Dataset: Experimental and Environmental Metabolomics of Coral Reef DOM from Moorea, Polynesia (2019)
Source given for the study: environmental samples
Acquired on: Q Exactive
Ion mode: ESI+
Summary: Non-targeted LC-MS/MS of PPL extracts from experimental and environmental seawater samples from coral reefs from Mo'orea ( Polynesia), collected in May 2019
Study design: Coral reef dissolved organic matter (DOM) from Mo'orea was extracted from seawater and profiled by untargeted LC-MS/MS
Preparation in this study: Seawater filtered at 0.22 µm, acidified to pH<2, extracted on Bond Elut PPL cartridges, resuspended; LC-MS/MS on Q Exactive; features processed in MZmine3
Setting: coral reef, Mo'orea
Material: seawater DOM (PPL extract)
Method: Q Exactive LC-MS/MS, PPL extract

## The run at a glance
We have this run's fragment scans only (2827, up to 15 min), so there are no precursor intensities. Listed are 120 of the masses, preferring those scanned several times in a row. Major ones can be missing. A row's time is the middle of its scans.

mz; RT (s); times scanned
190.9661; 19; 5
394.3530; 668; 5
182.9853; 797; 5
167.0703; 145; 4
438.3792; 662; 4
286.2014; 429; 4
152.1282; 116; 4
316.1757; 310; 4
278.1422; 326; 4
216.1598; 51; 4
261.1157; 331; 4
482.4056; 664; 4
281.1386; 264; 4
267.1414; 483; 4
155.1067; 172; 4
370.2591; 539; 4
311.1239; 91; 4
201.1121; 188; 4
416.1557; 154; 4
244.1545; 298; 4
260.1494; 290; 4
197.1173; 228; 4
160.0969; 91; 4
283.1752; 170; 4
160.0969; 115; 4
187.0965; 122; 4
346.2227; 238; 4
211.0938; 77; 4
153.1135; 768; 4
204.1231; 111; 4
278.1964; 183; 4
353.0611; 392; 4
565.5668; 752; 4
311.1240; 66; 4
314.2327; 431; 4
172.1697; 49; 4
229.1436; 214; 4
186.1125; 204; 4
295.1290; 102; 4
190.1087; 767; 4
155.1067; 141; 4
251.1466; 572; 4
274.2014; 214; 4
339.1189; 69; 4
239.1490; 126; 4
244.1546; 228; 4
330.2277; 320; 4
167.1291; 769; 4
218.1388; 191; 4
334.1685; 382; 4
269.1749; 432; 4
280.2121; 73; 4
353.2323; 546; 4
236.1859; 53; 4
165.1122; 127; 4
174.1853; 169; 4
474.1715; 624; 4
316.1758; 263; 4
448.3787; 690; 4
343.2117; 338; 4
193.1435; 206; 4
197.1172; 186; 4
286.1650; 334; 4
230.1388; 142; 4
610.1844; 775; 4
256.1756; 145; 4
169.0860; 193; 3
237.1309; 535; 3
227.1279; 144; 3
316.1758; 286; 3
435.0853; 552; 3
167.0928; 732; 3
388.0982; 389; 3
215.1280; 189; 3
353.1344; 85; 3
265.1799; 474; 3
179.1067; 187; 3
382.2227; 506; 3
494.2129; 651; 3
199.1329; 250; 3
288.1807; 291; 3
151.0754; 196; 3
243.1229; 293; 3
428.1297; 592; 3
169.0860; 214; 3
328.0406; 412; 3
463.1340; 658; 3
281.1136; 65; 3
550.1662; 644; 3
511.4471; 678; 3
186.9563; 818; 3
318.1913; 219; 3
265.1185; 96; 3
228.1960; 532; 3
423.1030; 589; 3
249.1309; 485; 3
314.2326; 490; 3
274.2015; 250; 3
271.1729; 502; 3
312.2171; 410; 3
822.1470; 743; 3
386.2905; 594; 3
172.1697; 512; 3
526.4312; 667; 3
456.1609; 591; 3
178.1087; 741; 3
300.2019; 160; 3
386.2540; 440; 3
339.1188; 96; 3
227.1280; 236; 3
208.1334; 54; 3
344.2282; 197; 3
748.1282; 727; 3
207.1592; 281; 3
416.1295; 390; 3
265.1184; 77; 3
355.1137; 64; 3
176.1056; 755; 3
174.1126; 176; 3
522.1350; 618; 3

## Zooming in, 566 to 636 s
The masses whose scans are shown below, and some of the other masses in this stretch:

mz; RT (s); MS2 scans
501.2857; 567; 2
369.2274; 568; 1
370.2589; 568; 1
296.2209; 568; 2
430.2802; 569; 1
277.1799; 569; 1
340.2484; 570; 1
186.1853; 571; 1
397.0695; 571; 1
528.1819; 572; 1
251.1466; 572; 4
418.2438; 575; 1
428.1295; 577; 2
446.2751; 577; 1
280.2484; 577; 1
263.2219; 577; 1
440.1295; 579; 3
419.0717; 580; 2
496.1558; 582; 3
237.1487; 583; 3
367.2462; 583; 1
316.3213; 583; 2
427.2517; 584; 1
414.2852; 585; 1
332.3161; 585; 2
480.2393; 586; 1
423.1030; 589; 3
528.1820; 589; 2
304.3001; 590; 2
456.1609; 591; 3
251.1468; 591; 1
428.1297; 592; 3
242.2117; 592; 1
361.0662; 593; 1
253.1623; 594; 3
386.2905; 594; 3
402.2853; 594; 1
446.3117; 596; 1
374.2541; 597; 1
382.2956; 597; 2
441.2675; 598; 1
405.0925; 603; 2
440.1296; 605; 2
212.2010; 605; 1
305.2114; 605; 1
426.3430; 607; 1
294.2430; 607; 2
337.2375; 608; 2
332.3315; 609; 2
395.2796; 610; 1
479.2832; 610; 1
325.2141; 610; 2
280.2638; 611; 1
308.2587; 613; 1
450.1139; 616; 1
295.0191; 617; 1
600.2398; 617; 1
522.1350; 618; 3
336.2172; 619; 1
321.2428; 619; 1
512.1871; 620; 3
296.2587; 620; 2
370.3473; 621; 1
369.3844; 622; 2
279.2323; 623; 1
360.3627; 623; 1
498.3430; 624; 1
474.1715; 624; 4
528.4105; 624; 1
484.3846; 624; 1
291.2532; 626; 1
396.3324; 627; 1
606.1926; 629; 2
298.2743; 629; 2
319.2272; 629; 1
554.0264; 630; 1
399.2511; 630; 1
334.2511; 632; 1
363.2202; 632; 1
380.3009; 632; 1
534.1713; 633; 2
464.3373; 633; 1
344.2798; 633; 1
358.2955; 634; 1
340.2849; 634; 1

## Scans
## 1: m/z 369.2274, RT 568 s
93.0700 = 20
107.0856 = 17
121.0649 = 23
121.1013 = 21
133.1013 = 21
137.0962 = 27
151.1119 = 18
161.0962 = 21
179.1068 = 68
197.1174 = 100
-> Likely formula C20H32O6 ([M+H]+, ion C20H33O6+).
Peak formulas, by exact mass: m/z 93.0700 C7H9+; m/z 107.0856 C8H11+; m/z 121.0649 C8H9O+; m/z 137.0962 C9H13O+; m/z 151.1119 C10H15O+; m/z 161.0962 C11H13O+; m/z 179.1068 C11H15O2+ loss of C9H18O4; m/z 197.1174 C11H17O3+ loss of C9H16O3

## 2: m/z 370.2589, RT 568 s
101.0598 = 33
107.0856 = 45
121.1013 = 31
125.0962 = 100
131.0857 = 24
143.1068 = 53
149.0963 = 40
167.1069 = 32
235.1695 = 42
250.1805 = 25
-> Composition C20H36NO5+; not identified further.
Peak formulas, by exact mass: m/z 101.0598 C5H9O2+; m/z 107.0856 C8H11+; m/z 125.0962 C8H13O+; m/z 131.0857 C10H11+; m/z 143.1068 C8H15O2+; m/z 167.1069 C10H15O2+; m/z 235.1695 C15H23O2+ loss of C5H13NO3; m/z 250.1805 C15H24NO2+ loss of C5H12O3

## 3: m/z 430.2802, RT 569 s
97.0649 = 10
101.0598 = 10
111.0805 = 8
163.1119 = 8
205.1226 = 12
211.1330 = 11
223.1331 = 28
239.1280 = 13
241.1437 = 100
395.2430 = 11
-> Likely formula C22H36O7 ([M+NH4]+, ion C22H40NO7+).
Peak formulas, by exact mass: m/z 97.0649 C6H9O+; m/z 101.0598 C5H9O2+; m/z 111.0805 C7H11O+; m/z 163.1119 C11H15O+; m/z 205.1226 C13H17O2+; m/z 211.1330 C12H19O3+; m/z 223.1331 C13H19O3+; m/z 239.1280 C13H19O4+ loss of C9H21NO3; m/z 241.1437 C13H21O4+ loss of C9H19NO3; m/z 395.2430 C22H35O6+ loss of H2O + NH3

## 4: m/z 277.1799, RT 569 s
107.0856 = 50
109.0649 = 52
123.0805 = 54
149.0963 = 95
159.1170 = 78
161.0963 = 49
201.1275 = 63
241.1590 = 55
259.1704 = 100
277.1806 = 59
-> Composition C17H25O3+; not identified further.
Peak formulas, by exact mass: m/z 107.0856 C8H11+ loss of C9H14O3; m/z 109.0649 C7H9O+ loss of C10H16O2; m/z 159.1170 C12H15+ loss of C5H10O3; m/z 161.0963 C11H13O+ loss of C6H12O2; m/z 201.1275 C14H17O+ loss of C3H8O2; m/z 241.1590 C17H21O+ loss of 2 H2O; m/z 259.1704 C17H23O2+ loss of H2O; m/z 277.1806 precursor

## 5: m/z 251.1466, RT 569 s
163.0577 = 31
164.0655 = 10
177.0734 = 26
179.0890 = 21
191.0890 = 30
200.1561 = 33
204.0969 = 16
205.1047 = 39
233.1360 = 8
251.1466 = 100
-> Ion formula probably C15H23OS+.
Peak formulas, by exact mass: m/z 163.0577 C10H11S+ loss of C5H12O; m/z 164.0655 C10H12S+•; m/z 177.0734 C11H13S+ loss of C4H10O; m/z 179.0890 C11H15S+ loss of C4H8O; m/z 191.0890 C12H15S+ loss of C3H8O; m/z 200.1561 C15H20+•; m/z 204.0969 C13H16S+•; m/z 205.1047 C13H17S+ loss of C2H6O; m/z 233.1360 C15H21S+ loss of H2O; m/z 251.1466 precursor

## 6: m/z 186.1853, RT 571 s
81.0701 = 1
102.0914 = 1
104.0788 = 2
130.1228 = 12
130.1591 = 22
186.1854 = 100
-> Likely formula C11H23NO ([M+H]+, ion C11H24NO+). Likely class: Carboxylic acids and derivatives.
Ranked candidates for C11H23NO [M+H]+: 0.20 N,N-dibutylpropanamide, CCCCN(CCCC)C(=O)CC; 0.80 none of these
Peak formulas, by exact mass: m/z 130.1228 C7H16NO+ loss of C4H8; m/z 130.1591 C8H20N+ loss of C3H4O; m/z 186.1854 precursor

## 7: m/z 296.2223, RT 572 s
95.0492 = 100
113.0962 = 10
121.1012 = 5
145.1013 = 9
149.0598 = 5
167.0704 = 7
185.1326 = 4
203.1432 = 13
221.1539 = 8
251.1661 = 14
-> Composition C17H30NO3+; not identified further.
Peak formulas, by exact mass: m/z 95.0492 C6H7O+; m/z 113.0962 C7H13O+ loss of C10H17NO2; m/z 145.1013 C11H13+; m/z 149.0598 C9H9O2+; m/z 167.0704 C9H11O3+ loss of C8H19N; m/z 185.1326 C14H17+; m/z 203.1432 C14H19O+; m/z 221.1539 C14H21O2+ loss of C3H9NO

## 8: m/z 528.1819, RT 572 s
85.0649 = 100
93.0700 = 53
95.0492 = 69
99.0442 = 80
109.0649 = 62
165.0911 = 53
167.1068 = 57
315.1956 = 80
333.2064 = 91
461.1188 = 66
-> Ranked ion formulas (unconfirmed): C18H36NNaO13P+ 0.14. Fragments with one fitting formula: 167.1068 C10H15O2+, 165.0911 C10H13O2+, 109.0649 C7H9O+, 99.0442 C5H7O2+, 95.0492 C6H7O+, 93.0700 C7H9+, 85.0649 C5H9O+.

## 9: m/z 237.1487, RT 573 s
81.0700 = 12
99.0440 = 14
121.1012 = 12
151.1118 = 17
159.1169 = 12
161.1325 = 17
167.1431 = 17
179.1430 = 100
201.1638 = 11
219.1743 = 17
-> Composition C14H21O3+; not identified further.
Peak formulas, by exact mass: m/z 81.0700 C6H9+ loss of C8H12O3; m/z 99.0440 C5H7O2+ loss of C9H14O; m/z 151.1118 C10H15O+ loss of C4H6O2; m/z 159.1169 C12H15+ loss of C2H6O3; m/z 161.1325 C12H17+ loss of C2H4O3; m/z 167.1431 C11H19O+ loss of C3H2O2; m/z 179.1430 C12H19O+ loss of C2H2O2

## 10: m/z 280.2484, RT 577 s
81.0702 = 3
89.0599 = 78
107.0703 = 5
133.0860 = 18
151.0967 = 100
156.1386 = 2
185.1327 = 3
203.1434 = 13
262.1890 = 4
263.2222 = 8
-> Tentatively 2-[2-(2-octoxyethoxy)ethoxy]ethanol, CCCCCCCCOCCOCCOCCO or a related isomer (C14H30O4, [M+NH4]+). Likely class: Organooxygen compounds.
Ranked candidates for C14H30O4 [M+NH4]+: 0.43 2-[2-(2-octoxyethoxy)ethoxy]ethanol, CCCCCCCCOCCOCCOCCO; 0.57 none of these
Peak formulas, by exact mass: m/z 107.0703 C4H11O3+ loss of C10H23NO; m/z 151.0967 C6H15O4+ loss of C8H19N; m/z 263.2222 C14H31O4+ loss of NH3

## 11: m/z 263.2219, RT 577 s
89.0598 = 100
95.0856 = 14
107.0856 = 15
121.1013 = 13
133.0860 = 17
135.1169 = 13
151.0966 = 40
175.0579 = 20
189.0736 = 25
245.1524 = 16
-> Comes out with scan 10, and the two masses fit one molecule, C14H30O4, as [M+NH4]+ there and [M+H]+ here. That would make the ion C14H31O4+.
Ranked candidates for C14H30O4 [M+H]+: 0.14 2-[2-(2-octoxyethoxy)ethoxy]ethanol, CCCCCCCCOCCOCCOCCO; 0.86 none of these
Peak formulas, by exact mass: m/z 95.0856 C7H11+; m/z 107.0856 C8H11+; m/z 135.1169 C10H15+; m/z 151.0966 C6H15O4+ loss of C8H16

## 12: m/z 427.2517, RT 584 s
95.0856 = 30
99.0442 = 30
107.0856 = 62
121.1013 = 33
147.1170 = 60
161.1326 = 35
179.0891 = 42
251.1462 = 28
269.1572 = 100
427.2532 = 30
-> Ion formula probably C23H39O5S+.
Peak formulas, by exact mass: m/z 95.0856 C7H11+; m/z 99.0442 C5H7O2+; m/z 107.0856 C8H11+; m/z 147.1170 C11H15+; m/z 161.1326 C12H17+; m/z 179.0891 C11H15S+; m/z 251.1462 C15H23OS+ loss of C8H16O4; m/z 269.1572 C15H25O2S+ loss of C8H14O3; m/z 427.2532 precursor

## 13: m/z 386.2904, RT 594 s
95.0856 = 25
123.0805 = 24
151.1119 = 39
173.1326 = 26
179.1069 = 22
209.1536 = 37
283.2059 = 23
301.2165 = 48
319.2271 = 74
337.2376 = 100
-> Composition C21H40NO5+; not identified further.
Peak formulas, by exact mass: m/z 95.0856 C7H11+; m/z 151.1119 C10H15O+; m/z 173.1326 C13H17+; m/z 179.1069 C11H15O2+; m/z 209.1536 C13H21O2+ loss of C8H19NO3; m/z 283.2059 C20H27O+; m/z 301.2165 C20H29O2+; m/z 319.2271 C20H31O3+; m/z 337.2376 C20H33O4+

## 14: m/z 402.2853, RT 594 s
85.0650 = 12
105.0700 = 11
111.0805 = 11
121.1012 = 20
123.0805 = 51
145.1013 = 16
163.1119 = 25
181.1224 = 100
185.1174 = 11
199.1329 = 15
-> Likely formula C21H36O6 ([M+NH4]+, ion C21H40NO6+).
Peak formulas, by exact mass: m/z 85.0650 C5H9O+; m/z 105.0700 C8H9+; m/z 111.0805 C7H11O+; m/z 145.1013 C11H13+; m/z 163.1119 C11H15O+; m/z 181.1224 C11H17O2+; m/z 185.1174 C10H17O3+; m/z 199.1329 C11H19O3+

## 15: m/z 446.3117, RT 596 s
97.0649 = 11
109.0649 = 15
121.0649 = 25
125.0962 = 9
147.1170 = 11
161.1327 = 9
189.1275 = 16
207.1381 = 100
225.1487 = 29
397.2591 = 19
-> Likely formula C23H40O7 ([M+NH4]+, ion C23H44NO7+).
Peak formulas, by exact mass: m/z 97.0649 C6H9O+; m/z 109.0649 C7H9O+; m/z 121.0649 C8H9O+; m/z 125.0962 C8H13O+; m/z 147.1170 C11H15+; m/z 161.1327 C12H17+; m/z 189.1275 C13H17O+; m/z 207.1381 C13H19O2+; m/z 225.1487 C13H21O3+; m/z 397.2591 C22H37O6+

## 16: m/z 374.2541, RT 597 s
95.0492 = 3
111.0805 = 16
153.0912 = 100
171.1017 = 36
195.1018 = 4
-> Likely formula C19H32O6 ([M+NH4]+, ion C19H36NO6+).
Peak formulas, by exact mass: m/z 111.0805 C7H11O+; m/z 153.0912 C9H13O2+; m/z 171.1017 C9H15O3+; m/z 195.1018 C11H15O3+

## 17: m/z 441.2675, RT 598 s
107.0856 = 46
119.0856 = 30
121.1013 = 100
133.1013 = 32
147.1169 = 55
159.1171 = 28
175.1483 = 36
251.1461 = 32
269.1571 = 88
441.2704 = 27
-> Fragments with one fitting formula: 159.1171 C12H15+, 147.1169 C11H15+, 119.0856 C9H11+, 107.0856 C8H11+.

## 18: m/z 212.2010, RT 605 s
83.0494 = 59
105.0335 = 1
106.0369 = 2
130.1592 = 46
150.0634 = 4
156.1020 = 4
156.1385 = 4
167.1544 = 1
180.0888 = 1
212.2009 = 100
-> Likely formula C13H25NO ([M+H]+, ion C13H26NO+).
Ranked candidates for C13H25NO [M+H]+: 0.14 CCCCCCCCNC(=O)C=C(C)C (in silico); 0.07 N,N-dibutyl-3-methylbut-2-enamide, CCCCN(CCCC)C(=O)C=C(C)C; 0.79 none of these
Peak formulas, by exact mass: m/z 83.0494 C5H7O+ loss of C8H19N; m/z 130.1592 C8H20N+ loss of C5H6O; m/z 156.1385 C9H18NO+ loss of C4H8; m/z 212.2009 precursor

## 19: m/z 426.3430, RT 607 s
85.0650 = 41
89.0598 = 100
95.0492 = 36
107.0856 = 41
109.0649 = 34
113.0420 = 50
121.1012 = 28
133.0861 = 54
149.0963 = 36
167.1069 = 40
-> Likely formula C21H44O7 ([M+NH4]+, ion C21H48NO7+). Likely class: Organooxygen compounds.
Ranked candidates for C21H44O7 [M+NH4]+: 0.18 CCCCCCCCCOCCOCCOCCOCCOCCOCCO; 0.82 none of these
Peak formulas, by exact mass: m/z 85.0650 C5H9O+; m/z 89.0598 C4H9O2+; m/z 95.0492 C6H7O+; m/z 107.0856 C8H11+; m/z 109.0649 C7H9O+; m/z 167.1069 C10H15O2+

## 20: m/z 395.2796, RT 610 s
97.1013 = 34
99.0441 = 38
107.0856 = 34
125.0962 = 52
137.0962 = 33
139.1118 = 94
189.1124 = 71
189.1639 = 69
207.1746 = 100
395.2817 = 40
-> Composition C23H39O5+; not identified further.
Peak formulas, by exact mass: m/z 97.1013 C7H13+; m/z 99.0441 C5H7O2+; m/z 107.0856 C8H11+; m/z 125.0962 C8H13O+; m/z 137.0962 C9H13O+; m/z 139.1118 C9H15O+; m/z 189.1124 C9H17O4+; m/z 189.1639 C14H21+; m/z 207.1746 C14H23O+ loss of C9H16O4; m/z 395.2817 precursor

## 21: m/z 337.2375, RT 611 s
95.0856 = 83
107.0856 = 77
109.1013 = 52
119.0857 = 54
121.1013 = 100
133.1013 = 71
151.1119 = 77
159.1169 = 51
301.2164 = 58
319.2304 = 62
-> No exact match. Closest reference: FA 18:2;O3 ([M+H-2H2O]+ 293.2111), shifted by +44.0262 (+C2H4O). 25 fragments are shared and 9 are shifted. That gives C20H33O4+. The formula is firmer than the structure.
Peak formulas, by exact mass: m/z 95.0856 C7H11+; m/z 107.0856 C8H11+; m/z 109.1013 C8H13+; m/z 119.0857 C9H11+; m/z 151.1119 C10H15O+ loss of C10H18O3; m/z 159.1169 C12H15+ loss of C8H18O4; m/z 301.2164 C20H29O2+ loss of 2 H2O

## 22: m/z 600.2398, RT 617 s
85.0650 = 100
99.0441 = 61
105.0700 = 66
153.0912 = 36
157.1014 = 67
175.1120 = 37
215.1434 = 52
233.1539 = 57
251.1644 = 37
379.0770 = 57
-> Ranked ion formulas (unconfirmed): C26H38N3O13+ 0.48. Fragments with one fitting formula: 157.1014 C12H13+, 153.0912 C9H13O2+, 105.0700 C8H9+, 99.0441 C5H7O2+, 85.0650 C5H9O+.

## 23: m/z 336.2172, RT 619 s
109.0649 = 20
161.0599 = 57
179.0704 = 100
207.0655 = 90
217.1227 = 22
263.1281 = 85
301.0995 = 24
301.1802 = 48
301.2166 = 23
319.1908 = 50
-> Likely formula C19H26O4 ([M+NH4]+, ion C19H30NO4+).
Peak formulas, by exact mass: m/z 109.0649 C7H9O+; m/z 161.0599 C10H9O2+ loss of C9H21NO2; m/z 179.0704 C10H11O3+ loss of C9H19NO; m/z 207.0655 C11H11O4+ loss of C8H19N; m/z 217.1227 C14H17O2+ loss of C5H13NO2; m/z 263.1281 C15H19O4+ loss of C4H11N; m/z 301.1802 C19H25O3+ loss of H2O + NH3; m/z 319.1908 C19H27O4+ loss of NH3

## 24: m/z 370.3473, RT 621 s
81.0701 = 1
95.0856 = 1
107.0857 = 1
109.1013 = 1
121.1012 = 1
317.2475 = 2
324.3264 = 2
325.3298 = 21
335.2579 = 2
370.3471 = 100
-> Fragments with one fitting formula: 109.1013 C8H13+, 107.0857 C8H11+, 95.0856 C7H11+, 81.0701 C6H9+.

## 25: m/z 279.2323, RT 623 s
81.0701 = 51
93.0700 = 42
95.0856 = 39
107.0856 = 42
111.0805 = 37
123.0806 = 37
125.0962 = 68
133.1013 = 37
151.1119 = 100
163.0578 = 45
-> Composition C18H31O2+; not identified further.
Peak formulas, by exact mass: m/z 81.0701 C6H9+ loss of C12H22O2; m/z 93.0700 C7H9+ loss of C11H22O2; m/z 95.0856 C7H11+ loss of C11H20O2; m/z 107.0856 C8H11+ loss of C10H20O2; m/z 111.0805 C7H11O+ loss of C11H20O; m/z 125.0962 C8H13O+ loss of C10H18O; m/z 151.1119 C10H15O+ loss of C8H16O

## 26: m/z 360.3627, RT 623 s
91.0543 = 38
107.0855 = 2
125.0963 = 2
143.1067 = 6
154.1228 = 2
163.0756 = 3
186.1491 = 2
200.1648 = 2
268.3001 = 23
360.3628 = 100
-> Cetalkonium, CCCCCCCCCCCCCCCC[N+](C)(C)Cc1ccccc1 or a close isomer (C25H46N, [M]+). Likely class: Benzene and substituted derivatives.
Peak formulas, by exact mass: m/z 91.0543 C7H7+; m/z 107.0855 C8H11+; m/z 268.3001 C18H38N+ loss of C7H8; m/z 360.3628 precursor

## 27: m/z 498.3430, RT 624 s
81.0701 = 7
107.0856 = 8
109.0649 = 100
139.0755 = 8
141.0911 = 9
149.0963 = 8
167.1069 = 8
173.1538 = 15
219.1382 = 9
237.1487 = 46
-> Likely formula C27H44O7 ([M+NH4]+, ion C27H48NO7+).
Peak formulas, by exact mass: m/z 81.0701 C6H9+; m/z 107.0856 C8H11+; m/z 109.0649 C7H9O+; m/z 139.0755 C8H11O2+; m/z 141.0911 C8H13O2+; m/z 167.1069 C10H15O2+; m/z 173.1538 C10H21O2+; m/z 219.1382 C14H19O2+; m/z 237.1487 C14H21O3+

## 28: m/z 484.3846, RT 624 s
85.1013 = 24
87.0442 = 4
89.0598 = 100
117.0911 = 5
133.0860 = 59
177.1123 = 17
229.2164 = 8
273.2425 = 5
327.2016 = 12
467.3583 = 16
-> Likely formula C24H50O8 ([M+NH4]+, ion C24H54NO8+). Likely class: Organooxygen compounds.
Ranked candidates for C24H50O8 [M+NH4]+: 0.50 CCCCCCCCCCOCCOCCOCCOCCOCCOCCOCCO; 0.50 none of these
Peak formulas, by exact mass: m/z 85.1013 C6H13+; m/z 89.0598 C4H9O2+; m/z 117.0911 C6H13O2+; m/z 177.1123 C8H17O4+; m/z 229.2164 C14H29O2+; m/z 327.2016 C14H31O8+ loss of C10H23N; m/z 467.3583 C24H51O8+ loss of NH3

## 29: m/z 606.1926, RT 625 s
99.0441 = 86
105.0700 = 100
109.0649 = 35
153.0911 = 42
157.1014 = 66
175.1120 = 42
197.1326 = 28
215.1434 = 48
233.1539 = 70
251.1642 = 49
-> Ranked ion formulas (unconfirmed): C27H32N3O13+ 0.22. Fragments with one fitting formula: 157.1014 C12H13+, 153.0911 C9H13O2+, 109.0649 C7H9O+, 105.0700 C8H9+, 99.0441 C5H7O2+.

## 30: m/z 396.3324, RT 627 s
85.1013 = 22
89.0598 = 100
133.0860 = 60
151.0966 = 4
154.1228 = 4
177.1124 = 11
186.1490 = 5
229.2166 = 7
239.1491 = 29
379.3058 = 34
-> Likely formula C20H42O6 ([M+NH4]+, ion C20H46NO6+). Likely class: Organooxygen compounds.
Ranked candidates for C20H42O6 [M+NH4]+: 0.52 2-[2-[2-[2-(2-decoxyethoxy)ethoxy]ethoxy]ethoxy]ethanol, CCCCCCCCCCOCCOCCOCCOCCOCCO; 0.06 CCCCC(C)CCCCOCCOCCOCCOCCOCCO; 0.05 CCCCCCC(C)CCOCCOCCOCCOCCOCCO; 0.04 CC(C)CCCCCCCOCCOCCOCCOCCOCCO; 0.04 CCCCCC(C)CCCOCCOCCOCCOCCOCCO; 0.29 none of these
Peak formulas, by exact mass: m/z 85.1013 C6H13+; m/z 89.0598 C4H9O2+; m/z 151.0966 C6H15O4+; m/z 177.1124 C8H17O4+; m/z 186.1490 C10H20NO2+; m/z 239.1491 C10H23O6+ loss of C10H23N; m/z 379.3058 C20H43O6+ loss of NH3

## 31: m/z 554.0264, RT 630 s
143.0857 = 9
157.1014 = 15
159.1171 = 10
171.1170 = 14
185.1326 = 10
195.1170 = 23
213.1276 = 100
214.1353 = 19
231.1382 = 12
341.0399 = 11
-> Fragments with one fitting formula: 171.1170 C13H15+, 159.1171 C12H15+, 157.1014 C12H13+, 143.0857 C11H11+.

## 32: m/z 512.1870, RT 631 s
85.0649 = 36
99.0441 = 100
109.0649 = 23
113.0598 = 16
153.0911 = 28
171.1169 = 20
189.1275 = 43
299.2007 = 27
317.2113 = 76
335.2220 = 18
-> Ranked ion formulas (unconfirmed): C18H36NNaO12P+ 0.12. Fragments with one fitting formula: 171.1169 C13H15+, 153.0911 C9H13O2+, 113.0598 C6H9O2+, 109.0649 C7H9O+, 99.0441 C5H7O2+, 85.0649 C5H9O+.

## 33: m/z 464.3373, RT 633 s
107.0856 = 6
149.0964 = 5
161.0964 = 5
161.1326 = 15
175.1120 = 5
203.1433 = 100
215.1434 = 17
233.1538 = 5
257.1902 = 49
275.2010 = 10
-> Composition C27H46NO5+; not identified further.
Peak formulas, by exact mass: m/z 107.0856 C8H11+; m/z 161.0964 C11H13O+; m/z 161.1326 C12H17+; m/z 175.1120 C12H15O+; m/z 203.1433 C14H19O+; m/z 215.1434 C15H19O+; m/z 233.1538 C15H21O2+; m/z 257.1902 C18H25O+; m/z 275.2010 C18H27O2+ loss of C9H19NO3

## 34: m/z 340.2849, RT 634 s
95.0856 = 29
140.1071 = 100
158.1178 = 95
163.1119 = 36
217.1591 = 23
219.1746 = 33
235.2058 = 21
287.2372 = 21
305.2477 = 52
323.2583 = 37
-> Composition C20H38NO3+; not identified further.
Peak formulas, by exact mass: m/z 95.0856 C7H11+; m/z 158.1178 C8H16NO2+ loss of C12H22O; m/z 163.1119 C11H15O+; m/z 235.2058 C16H27O+ loss of C4H11NO2; m/z 287.2372 C20H31O+ loss of 2 H2O + NH3; m/z 305.2477 C20H33O2+ loss of H2O + NH3; m/z 323.2583 C20H35O3+ loss of NH3

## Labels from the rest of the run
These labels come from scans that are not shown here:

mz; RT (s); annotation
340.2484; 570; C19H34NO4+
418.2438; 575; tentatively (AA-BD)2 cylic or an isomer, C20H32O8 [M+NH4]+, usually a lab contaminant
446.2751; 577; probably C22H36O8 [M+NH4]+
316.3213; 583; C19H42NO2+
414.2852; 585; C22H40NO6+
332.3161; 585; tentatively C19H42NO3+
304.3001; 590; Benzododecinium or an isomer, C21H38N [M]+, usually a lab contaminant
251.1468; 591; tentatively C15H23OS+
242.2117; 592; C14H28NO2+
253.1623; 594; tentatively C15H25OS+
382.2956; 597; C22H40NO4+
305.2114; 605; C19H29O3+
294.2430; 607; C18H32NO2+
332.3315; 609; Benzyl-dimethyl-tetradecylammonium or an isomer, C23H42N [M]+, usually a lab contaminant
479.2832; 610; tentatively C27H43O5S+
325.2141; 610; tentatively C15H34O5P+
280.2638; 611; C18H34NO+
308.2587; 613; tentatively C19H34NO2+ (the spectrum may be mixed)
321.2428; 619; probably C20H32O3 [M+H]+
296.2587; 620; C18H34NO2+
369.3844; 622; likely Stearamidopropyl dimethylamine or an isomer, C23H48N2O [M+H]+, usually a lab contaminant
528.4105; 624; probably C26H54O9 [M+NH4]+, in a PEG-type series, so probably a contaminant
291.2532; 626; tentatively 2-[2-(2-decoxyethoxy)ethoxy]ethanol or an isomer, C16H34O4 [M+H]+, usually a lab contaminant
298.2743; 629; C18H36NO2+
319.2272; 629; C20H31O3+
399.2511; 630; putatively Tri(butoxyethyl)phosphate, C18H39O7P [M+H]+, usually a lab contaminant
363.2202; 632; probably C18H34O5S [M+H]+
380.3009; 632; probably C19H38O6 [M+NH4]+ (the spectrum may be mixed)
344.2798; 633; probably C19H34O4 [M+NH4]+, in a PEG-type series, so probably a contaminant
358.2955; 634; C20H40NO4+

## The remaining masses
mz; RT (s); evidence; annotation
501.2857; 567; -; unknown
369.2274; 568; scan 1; probably C20H32O6 [M+H]+
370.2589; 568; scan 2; C20H36NO5+
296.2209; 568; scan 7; C17H30NO3+
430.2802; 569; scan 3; probably C22H36O7 [M+NH4]+
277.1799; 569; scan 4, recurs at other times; C17H25O3+ (perhaps background, or a peak's tail)
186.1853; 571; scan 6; probably C11H23NO [M+H]+
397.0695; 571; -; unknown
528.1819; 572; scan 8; unknown
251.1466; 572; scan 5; tentatively C15H23OS+
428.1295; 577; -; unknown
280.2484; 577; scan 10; tentatively 2-[2-(2-octoxyethoxy)ethoxy]ethanol or an isomer, C14H30O4 [M+NH4]+, usually a lab contaminant
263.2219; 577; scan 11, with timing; probably [M+H]+ of the molecule that gives 280.2484 (tentatively 2-[2-(2-octoxyethoxy)ethoxy]ethanol or an isomer), usually a lab contaminant
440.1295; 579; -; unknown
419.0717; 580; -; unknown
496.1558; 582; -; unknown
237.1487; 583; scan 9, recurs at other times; C14H21O3+ (perhaps background, or a peak's tail)
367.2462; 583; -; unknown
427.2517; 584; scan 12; tentatively C23H39O5S+
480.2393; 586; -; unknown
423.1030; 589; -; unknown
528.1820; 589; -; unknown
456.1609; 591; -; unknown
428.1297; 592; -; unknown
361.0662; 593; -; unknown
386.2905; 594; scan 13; C21H40NO5+
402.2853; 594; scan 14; probably C21H36O6 [M+NH4]+
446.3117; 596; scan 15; probably C23H40O7 [M+NH4]+
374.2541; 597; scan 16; probably C19H32O6 [M+NH4]+
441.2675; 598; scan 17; unknown
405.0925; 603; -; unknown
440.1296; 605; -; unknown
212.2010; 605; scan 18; probably C13H25NO [M+H]+, in a PEG-type series, so probably a contaminant
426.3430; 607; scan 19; probably C21H44O7 [M+NH4]+
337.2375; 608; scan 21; C20H33O4+
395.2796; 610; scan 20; C23H39O5+
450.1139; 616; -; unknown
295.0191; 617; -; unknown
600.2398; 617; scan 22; unknown
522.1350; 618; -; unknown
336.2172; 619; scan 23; probably C19H26O4 [M+NH4]+
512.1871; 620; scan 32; unknown
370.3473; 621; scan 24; unknown
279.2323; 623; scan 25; C18H31O2+
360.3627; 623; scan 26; Cetalkonium or an isomer, C25H46N [M]+, usually a lab contaminant
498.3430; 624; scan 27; probably C27H44O7 [M+NH4]+
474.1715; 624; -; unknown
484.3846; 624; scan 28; probably C24H50O8 [M+NH4]+, in a PEG-type series, so probably a contaminant
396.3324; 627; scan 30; probably C20H42O6 [M+NH4]+, in a PEG-type series, so probably a contaminant
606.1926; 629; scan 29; unknown
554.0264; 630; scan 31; unknown
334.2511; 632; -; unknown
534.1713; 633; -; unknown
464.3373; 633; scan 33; C27H46NO5+
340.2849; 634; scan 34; C20H38NO3+

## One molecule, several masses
- At 577 s, 2 masses probably come from one molecule, tentatively 2-[2-(2-octoxyethoxy)ethoxy]ethanol or an isomer (C14H30O4), usually a lab contaminant: 280.2484 [M+NH4]+ and 263.2219 [M+H]+.